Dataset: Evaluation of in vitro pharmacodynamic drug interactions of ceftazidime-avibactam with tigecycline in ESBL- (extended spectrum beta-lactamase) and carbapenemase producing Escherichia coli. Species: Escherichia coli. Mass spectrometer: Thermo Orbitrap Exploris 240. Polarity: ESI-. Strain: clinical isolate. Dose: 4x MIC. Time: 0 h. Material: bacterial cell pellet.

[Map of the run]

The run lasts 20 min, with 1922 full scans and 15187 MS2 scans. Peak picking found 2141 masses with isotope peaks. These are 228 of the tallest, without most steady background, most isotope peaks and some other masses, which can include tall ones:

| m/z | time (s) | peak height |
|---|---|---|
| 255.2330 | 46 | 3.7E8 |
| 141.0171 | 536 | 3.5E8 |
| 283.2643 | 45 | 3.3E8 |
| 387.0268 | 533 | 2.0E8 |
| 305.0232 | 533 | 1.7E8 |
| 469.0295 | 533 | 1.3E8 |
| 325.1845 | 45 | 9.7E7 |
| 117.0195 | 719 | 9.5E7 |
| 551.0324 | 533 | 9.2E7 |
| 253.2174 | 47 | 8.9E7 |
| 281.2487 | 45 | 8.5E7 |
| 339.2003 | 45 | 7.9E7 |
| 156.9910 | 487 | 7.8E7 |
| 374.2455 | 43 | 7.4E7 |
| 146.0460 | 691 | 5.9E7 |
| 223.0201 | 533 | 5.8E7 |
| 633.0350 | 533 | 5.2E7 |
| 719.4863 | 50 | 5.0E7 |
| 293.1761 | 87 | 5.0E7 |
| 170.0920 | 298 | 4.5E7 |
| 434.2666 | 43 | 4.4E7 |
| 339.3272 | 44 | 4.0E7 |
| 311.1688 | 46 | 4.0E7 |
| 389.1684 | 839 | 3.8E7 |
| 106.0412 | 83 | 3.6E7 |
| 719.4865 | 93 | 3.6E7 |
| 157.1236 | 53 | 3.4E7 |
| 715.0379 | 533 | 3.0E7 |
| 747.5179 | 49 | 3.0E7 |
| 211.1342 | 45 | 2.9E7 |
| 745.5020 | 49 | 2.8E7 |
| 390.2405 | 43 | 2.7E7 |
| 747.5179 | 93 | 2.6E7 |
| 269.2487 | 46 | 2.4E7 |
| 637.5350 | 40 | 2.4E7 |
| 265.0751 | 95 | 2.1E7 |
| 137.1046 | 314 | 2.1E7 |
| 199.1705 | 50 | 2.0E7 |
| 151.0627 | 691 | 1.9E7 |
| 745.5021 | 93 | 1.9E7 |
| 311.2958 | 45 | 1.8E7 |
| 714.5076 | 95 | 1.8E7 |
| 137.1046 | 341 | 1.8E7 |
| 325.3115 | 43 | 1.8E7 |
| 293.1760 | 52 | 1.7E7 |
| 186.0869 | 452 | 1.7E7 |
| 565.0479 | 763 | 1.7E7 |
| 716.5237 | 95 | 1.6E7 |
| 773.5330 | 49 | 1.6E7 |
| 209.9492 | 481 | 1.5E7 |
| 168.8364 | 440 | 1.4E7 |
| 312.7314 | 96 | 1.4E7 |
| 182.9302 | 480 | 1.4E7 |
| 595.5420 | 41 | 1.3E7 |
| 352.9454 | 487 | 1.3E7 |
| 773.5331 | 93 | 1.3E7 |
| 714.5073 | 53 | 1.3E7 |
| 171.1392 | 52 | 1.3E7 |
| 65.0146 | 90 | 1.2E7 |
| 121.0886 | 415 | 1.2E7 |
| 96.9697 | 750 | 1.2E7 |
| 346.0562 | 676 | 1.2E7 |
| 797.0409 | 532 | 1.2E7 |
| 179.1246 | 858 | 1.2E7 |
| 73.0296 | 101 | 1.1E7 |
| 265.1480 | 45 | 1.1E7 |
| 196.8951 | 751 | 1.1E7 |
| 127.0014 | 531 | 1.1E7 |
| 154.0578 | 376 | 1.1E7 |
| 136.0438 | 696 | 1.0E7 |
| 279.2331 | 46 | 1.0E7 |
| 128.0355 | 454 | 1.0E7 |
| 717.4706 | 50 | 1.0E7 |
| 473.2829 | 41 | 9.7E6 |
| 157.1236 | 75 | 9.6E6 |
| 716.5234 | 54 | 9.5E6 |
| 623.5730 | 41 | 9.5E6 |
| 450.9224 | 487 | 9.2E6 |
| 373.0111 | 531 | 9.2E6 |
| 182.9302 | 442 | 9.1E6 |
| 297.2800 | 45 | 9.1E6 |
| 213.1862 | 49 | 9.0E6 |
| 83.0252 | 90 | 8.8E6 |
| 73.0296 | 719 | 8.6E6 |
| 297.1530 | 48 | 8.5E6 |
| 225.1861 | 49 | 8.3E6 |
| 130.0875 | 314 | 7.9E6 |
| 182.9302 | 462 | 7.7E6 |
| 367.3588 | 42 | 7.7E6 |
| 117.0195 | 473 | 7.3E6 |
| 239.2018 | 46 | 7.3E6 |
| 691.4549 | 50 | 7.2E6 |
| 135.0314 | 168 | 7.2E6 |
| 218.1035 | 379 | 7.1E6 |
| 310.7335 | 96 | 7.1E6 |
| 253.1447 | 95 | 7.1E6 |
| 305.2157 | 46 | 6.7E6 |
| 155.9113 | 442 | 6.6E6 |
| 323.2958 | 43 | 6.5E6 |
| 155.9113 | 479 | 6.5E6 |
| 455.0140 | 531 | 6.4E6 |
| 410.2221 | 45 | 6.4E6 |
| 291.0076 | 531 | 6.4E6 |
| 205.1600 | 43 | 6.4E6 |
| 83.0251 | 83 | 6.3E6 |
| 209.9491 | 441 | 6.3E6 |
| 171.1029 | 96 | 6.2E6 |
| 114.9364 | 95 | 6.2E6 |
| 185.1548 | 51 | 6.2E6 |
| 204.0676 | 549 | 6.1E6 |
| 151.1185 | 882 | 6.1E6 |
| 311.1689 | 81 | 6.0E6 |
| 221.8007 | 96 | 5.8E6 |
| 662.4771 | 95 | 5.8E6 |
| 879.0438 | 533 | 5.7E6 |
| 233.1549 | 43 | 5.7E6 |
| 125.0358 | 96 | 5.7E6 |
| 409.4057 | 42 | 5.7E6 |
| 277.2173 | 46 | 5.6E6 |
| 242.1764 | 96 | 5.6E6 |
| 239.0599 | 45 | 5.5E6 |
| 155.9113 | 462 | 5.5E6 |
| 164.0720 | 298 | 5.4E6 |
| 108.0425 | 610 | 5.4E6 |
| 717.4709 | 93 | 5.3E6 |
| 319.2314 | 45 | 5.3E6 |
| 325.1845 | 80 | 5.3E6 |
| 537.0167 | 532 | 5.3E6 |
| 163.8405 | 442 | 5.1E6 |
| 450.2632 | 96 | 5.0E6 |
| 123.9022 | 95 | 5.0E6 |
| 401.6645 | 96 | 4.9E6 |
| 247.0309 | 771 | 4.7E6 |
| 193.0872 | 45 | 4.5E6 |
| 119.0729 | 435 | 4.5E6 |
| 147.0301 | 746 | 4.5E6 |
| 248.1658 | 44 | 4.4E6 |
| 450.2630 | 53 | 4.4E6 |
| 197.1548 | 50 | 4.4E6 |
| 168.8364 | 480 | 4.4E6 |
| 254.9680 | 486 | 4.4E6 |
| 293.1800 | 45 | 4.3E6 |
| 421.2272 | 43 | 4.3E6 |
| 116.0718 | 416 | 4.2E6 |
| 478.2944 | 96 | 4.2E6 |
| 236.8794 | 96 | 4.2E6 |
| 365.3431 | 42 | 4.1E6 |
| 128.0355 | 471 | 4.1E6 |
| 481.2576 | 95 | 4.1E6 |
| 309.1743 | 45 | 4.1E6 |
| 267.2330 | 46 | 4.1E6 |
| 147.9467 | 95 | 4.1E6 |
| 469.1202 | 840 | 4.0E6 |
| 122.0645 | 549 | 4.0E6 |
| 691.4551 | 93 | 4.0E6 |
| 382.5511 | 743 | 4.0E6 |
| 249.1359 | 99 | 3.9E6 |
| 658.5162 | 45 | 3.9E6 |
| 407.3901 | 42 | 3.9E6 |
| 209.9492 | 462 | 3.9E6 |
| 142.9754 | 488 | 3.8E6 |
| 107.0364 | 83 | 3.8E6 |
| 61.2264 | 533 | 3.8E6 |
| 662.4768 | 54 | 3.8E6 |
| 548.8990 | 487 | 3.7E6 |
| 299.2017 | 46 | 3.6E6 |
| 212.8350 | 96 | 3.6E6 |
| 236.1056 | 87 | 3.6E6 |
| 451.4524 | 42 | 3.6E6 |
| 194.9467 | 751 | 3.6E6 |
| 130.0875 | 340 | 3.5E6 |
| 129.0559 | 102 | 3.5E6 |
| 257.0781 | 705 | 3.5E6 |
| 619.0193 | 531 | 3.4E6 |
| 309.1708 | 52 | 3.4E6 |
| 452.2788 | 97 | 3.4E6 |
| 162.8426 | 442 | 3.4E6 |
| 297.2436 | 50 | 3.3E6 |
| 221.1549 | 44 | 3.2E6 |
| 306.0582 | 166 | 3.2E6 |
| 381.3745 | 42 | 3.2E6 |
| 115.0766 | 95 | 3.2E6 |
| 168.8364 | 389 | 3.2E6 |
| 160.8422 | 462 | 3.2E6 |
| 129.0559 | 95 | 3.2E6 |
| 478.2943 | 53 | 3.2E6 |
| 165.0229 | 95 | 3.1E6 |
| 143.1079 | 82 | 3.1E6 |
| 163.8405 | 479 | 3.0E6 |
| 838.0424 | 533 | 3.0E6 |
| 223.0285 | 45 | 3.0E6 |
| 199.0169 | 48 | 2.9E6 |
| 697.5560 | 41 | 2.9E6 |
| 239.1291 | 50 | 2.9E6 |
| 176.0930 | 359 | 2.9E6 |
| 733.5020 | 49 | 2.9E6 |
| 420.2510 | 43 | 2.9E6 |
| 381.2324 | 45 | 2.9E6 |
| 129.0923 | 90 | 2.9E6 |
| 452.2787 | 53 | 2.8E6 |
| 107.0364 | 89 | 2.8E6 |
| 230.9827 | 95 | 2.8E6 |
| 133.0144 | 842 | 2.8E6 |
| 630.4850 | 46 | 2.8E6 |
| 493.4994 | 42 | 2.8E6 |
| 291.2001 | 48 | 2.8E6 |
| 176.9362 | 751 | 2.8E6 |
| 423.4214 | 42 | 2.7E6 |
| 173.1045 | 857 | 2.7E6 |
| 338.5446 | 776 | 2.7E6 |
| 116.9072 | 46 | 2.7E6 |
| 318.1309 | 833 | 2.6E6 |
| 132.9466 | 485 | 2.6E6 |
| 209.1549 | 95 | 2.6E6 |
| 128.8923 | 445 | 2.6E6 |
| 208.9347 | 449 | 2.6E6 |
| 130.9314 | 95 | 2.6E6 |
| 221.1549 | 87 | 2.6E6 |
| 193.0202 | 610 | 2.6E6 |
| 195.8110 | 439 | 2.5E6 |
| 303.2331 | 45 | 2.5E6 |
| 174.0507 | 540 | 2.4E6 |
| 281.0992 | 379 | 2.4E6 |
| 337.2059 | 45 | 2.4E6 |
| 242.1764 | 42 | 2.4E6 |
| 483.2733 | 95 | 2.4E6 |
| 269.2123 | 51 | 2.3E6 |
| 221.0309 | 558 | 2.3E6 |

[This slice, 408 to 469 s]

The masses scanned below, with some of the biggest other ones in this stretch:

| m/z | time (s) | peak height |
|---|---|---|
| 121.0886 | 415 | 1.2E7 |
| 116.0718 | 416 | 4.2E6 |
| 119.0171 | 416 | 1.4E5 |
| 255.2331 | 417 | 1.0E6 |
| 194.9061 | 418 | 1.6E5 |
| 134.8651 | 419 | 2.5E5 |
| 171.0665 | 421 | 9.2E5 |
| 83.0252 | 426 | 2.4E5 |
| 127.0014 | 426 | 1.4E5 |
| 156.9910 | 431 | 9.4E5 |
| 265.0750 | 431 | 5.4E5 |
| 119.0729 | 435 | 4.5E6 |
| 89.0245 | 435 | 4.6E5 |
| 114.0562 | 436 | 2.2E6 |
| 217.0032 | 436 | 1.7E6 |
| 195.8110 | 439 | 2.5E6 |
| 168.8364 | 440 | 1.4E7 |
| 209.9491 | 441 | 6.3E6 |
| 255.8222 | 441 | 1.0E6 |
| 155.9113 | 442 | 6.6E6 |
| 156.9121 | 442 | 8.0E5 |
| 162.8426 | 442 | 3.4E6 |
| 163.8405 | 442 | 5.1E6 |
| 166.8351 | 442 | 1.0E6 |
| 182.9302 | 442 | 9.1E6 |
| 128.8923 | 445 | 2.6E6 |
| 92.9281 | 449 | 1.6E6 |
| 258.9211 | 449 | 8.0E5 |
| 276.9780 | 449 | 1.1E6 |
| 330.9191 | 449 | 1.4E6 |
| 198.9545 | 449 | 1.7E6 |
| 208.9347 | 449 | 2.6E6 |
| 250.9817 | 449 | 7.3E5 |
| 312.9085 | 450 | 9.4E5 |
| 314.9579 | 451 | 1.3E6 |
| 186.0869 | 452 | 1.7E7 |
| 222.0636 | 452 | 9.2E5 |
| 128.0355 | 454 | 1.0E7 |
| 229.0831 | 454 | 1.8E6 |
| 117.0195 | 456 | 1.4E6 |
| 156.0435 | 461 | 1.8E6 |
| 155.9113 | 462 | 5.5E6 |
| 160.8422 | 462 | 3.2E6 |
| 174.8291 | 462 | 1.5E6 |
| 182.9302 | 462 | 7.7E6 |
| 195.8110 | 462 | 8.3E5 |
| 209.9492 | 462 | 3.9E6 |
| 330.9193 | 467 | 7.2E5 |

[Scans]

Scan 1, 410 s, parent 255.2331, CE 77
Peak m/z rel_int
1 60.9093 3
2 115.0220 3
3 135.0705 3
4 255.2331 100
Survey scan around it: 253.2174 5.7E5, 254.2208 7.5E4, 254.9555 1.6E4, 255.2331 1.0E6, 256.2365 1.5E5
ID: Tentative composition C16H31O2-.

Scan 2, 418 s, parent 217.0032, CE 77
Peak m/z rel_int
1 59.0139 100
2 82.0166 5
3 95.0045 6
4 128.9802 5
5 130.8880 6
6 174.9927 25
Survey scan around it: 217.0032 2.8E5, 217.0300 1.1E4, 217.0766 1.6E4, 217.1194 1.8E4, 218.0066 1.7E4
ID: Neutral losses: C2H2O to 174.9927. Formula candidates: C4H11O6P2- 0.16. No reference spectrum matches.

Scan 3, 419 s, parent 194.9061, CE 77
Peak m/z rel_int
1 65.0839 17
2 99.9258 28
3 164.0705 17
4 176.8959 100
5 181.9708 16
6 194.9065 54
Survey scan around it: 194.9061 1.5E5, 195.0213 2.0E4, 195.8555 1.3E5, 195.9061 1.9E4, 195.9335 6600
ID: Reads as inorganic or metal-containing ion.

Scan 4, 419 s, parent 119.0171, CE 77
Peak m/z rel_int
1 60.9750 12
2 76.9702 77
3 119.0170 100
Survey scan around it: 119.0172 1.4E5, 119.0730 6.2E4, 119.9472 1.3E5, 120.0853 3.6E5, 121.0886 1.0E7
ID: Neutral losses: C3H6 to 76.9702. Fragments: 76.9702 CHO2S-, 60.9750 CHOS-. Tentative composition C4H7O2S-. The spectrum may be mixed.

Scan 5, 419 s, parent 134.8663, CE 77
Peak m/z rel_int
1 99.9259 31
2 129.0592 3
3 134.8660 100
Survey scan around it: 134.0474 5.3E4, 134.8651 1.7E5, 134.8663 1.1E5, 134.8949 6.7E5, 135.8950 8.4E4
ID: Reads as inorganic or metal-containing ion. A better scan would help confirm this. The spectrum may be mixed.

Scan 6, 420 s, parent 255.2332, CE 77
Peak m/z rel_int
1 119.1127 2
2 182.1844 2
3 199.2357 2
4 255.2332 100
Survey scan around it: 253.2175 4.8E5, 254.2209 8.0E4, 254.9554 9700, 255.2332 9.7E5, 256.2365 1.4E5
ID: Tentative composition C16H31O2-.

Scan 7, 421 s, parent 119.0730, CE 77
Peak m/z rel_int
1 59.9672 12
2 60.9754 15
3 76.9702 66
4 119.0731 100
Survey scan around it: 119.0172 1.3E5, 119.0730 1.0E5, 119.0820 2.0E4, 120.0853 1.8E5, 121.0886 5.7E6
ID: Reads as inorganic or metal-containing ion. The spectrum may be mixed.

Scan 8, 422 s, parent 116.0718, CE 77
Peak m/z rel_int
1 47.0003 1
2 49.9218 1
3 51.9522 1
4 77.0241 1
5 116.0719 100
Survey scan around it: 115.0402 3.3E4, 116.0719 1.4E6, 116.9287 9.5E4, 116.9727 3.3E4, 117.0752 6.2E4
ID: Ion formula C5H10NO2-; adduct and structure open.

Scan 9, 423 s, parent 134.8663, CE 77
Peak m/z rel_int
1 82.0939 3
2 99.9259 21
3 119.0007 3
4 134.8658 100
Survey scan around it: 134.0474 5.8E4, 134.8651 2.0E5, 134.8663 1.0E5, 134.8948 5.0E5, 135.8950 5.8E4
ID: Reads as inorganic or metal-containing ion. A better scan would help confirm this. The spectrum may be mixed.

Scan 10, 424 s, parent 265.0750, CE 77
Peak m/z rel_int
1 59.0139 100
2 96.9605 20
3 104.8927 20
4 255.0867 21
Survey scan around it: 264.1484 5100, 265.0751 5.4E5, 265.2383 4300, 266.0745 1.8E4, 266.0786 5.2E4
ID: Ion C10H17O6S-, likely [M-H]- of C10H18O6S; structure open. A better scan would help confirm this.

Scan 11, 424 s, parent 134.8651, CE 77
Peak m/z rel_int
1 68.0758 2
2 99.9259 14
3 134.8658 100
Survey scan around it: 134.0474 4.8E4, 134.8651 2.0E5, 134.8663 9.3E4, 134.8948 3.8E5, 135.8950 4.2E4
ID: Reads as inorganic or metal-containing ion. A better scan would help confirm this. The spectrum may be mixed.

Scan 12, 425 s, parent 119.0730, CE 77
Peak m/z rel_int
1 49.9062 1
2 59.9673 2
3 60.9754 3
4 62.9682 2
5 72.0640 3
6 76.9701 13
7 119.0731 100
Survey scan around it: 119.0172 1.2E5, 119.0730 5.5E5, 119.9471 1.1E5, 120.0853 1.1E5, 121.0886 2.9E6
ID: Reads as inorganic or metal-containing ion. A better scan would help confirm this.

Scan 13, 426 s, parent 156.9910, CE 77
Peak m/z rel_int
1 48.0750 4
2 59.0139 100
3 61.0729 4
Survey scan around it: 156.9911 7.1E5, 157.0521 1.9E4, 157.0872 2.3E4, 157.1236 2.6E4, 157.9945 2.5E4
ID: Neutral losses: H3PO4 to 59.0139. Formula: undetermined. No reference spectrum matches.

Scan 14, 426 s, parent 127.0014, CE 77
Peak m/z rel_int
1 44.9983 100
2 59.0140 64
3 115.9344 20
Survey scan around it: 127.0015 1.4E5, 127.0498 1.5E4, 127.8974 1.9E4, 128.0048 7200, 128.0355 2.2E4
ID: Reads as salt cluster ion (C3H4O4Na-). A better scan would help confirm this.

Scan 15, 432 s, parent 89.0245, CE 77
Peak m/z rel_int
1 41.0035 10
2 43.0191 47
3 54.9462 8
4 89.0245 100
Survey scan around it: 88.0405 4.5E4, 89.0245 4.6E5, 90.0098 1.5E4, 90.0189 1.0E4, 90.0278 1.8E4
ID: Ion formula C3H5O3-; adduct and structure open.

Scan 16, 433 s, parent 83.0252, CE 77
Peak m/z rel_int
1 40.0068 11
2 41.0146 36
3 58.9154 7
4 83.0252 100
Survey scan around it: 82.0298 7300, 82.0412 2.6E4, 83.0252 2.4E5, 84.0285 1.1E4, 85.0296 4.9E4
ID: Ion formula C3H3N2O-; adduct and structure open.
Candidates for C3H4N2O [M-H]-, with the chance of each:
  1,3-Dihydroimidazol-2-one, O=c1[nH]cc[nH]1 (15%)
  Cyanoacetamide, N#CCC(N)=O (3%)
  none of these (82%)

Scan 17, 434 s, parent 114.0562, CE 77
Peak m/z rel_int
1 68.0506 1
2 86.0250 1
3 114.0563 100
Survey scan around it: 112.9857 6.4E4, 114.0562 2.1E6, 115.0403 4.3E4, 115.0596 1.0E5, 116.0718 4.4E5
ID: Ion formula C5H8NO2-; adduct and structure open.

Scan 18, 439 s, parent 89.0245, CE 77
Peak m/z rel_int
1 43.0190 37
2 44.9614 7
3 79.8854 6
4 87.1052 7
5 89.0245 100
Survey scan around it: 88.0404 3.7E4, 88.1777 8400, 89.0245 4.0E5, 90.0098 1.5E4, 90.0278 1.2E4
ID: Ion formula C3H5O3-; adduct and structure open.

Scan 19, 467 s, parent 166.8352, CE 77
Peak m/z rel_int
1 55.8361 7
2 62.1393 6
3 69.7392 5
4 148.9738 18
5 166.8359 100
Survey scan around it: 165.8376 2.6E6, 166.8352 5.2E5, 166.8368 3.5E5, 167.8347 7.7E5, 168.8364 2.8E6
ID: Reads as inorganic or metal-containing ion. A better scan would help confirm this.

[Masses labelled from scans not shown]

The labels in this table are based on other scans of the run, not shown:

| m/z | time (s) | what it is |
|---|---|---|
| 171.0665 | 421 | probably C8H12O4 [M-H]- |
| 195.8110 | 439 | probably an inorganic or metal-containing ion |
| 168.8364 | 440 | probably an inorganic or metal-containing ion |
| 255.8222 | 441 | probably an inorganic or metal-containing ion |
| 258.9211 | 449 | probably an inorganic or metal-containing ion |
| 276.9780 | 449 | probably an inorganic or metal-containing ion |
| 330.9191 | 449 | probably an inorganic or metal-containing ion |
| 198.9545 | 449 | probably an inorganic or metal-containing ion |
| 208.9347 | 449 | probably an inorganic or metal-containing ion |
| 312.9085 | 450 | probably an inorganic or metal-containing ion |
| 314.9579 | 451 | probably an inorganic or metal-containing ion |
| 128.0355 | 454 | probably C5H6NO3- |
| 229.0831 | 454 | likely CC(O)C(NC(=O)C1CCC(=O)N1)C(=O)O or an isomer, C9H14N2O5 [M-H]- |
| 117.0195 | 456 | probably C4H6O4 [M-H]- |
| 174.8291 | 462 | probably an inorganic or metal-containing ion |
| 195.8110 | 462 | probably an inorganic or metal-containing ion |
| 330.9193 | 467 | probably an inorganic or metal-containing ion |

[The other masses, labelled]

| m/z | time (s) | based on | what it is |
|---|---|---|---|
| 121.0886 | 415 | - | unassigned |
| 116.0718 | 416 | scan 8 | probably C5H10NO2- |
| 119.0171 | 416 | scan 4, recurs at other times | tentatively C4H7O2S- (the spectrum may be mixed) (perhaps background, or a peak's tail) |
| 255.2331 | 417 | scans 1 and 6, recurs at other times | tentatively C16H31O2- (perhaps background, or a peak's tail) |
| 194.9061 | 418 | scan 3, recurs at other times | probably an inorganic or metal-containing ion (perhaps background, or a peak's tail) |
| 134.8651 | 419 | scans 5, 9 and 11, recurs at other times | probably an inorganic or metal-containing ion (perhaps background, or a peak's tail) |
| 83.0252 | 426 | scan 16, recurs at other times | C3H3N2O- (perhaps background, or a peak's tail) |
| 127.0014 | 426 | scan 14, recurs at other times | probably a salt cluster ion (perhaps background, or a peak's tail) |
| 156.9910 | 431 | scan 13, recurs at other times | unassigned (perhaps background, or a peak's tail) |
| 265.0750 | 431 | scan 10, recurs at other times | probably C10H18O6S [M-H]- (perhaps background, or a peak's tail) |
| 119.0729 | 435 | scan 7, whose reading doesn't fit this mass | unassigned |
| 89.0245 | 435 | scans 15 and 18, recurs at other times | C3H5O3- (perhaps background, or a peak's tail) |
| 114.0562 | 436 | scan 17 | C5H8NO2- |
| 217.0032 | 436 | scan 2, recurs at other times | unassigned (perhaps background, or a peak's tail) |
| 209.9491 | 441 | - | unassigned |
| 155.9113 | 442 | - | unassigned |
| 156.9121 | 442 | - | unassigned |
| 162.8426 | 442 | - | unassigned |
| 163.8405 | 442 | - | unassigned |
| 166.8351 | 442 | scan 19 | probably an inorganic or metal-containing ion |
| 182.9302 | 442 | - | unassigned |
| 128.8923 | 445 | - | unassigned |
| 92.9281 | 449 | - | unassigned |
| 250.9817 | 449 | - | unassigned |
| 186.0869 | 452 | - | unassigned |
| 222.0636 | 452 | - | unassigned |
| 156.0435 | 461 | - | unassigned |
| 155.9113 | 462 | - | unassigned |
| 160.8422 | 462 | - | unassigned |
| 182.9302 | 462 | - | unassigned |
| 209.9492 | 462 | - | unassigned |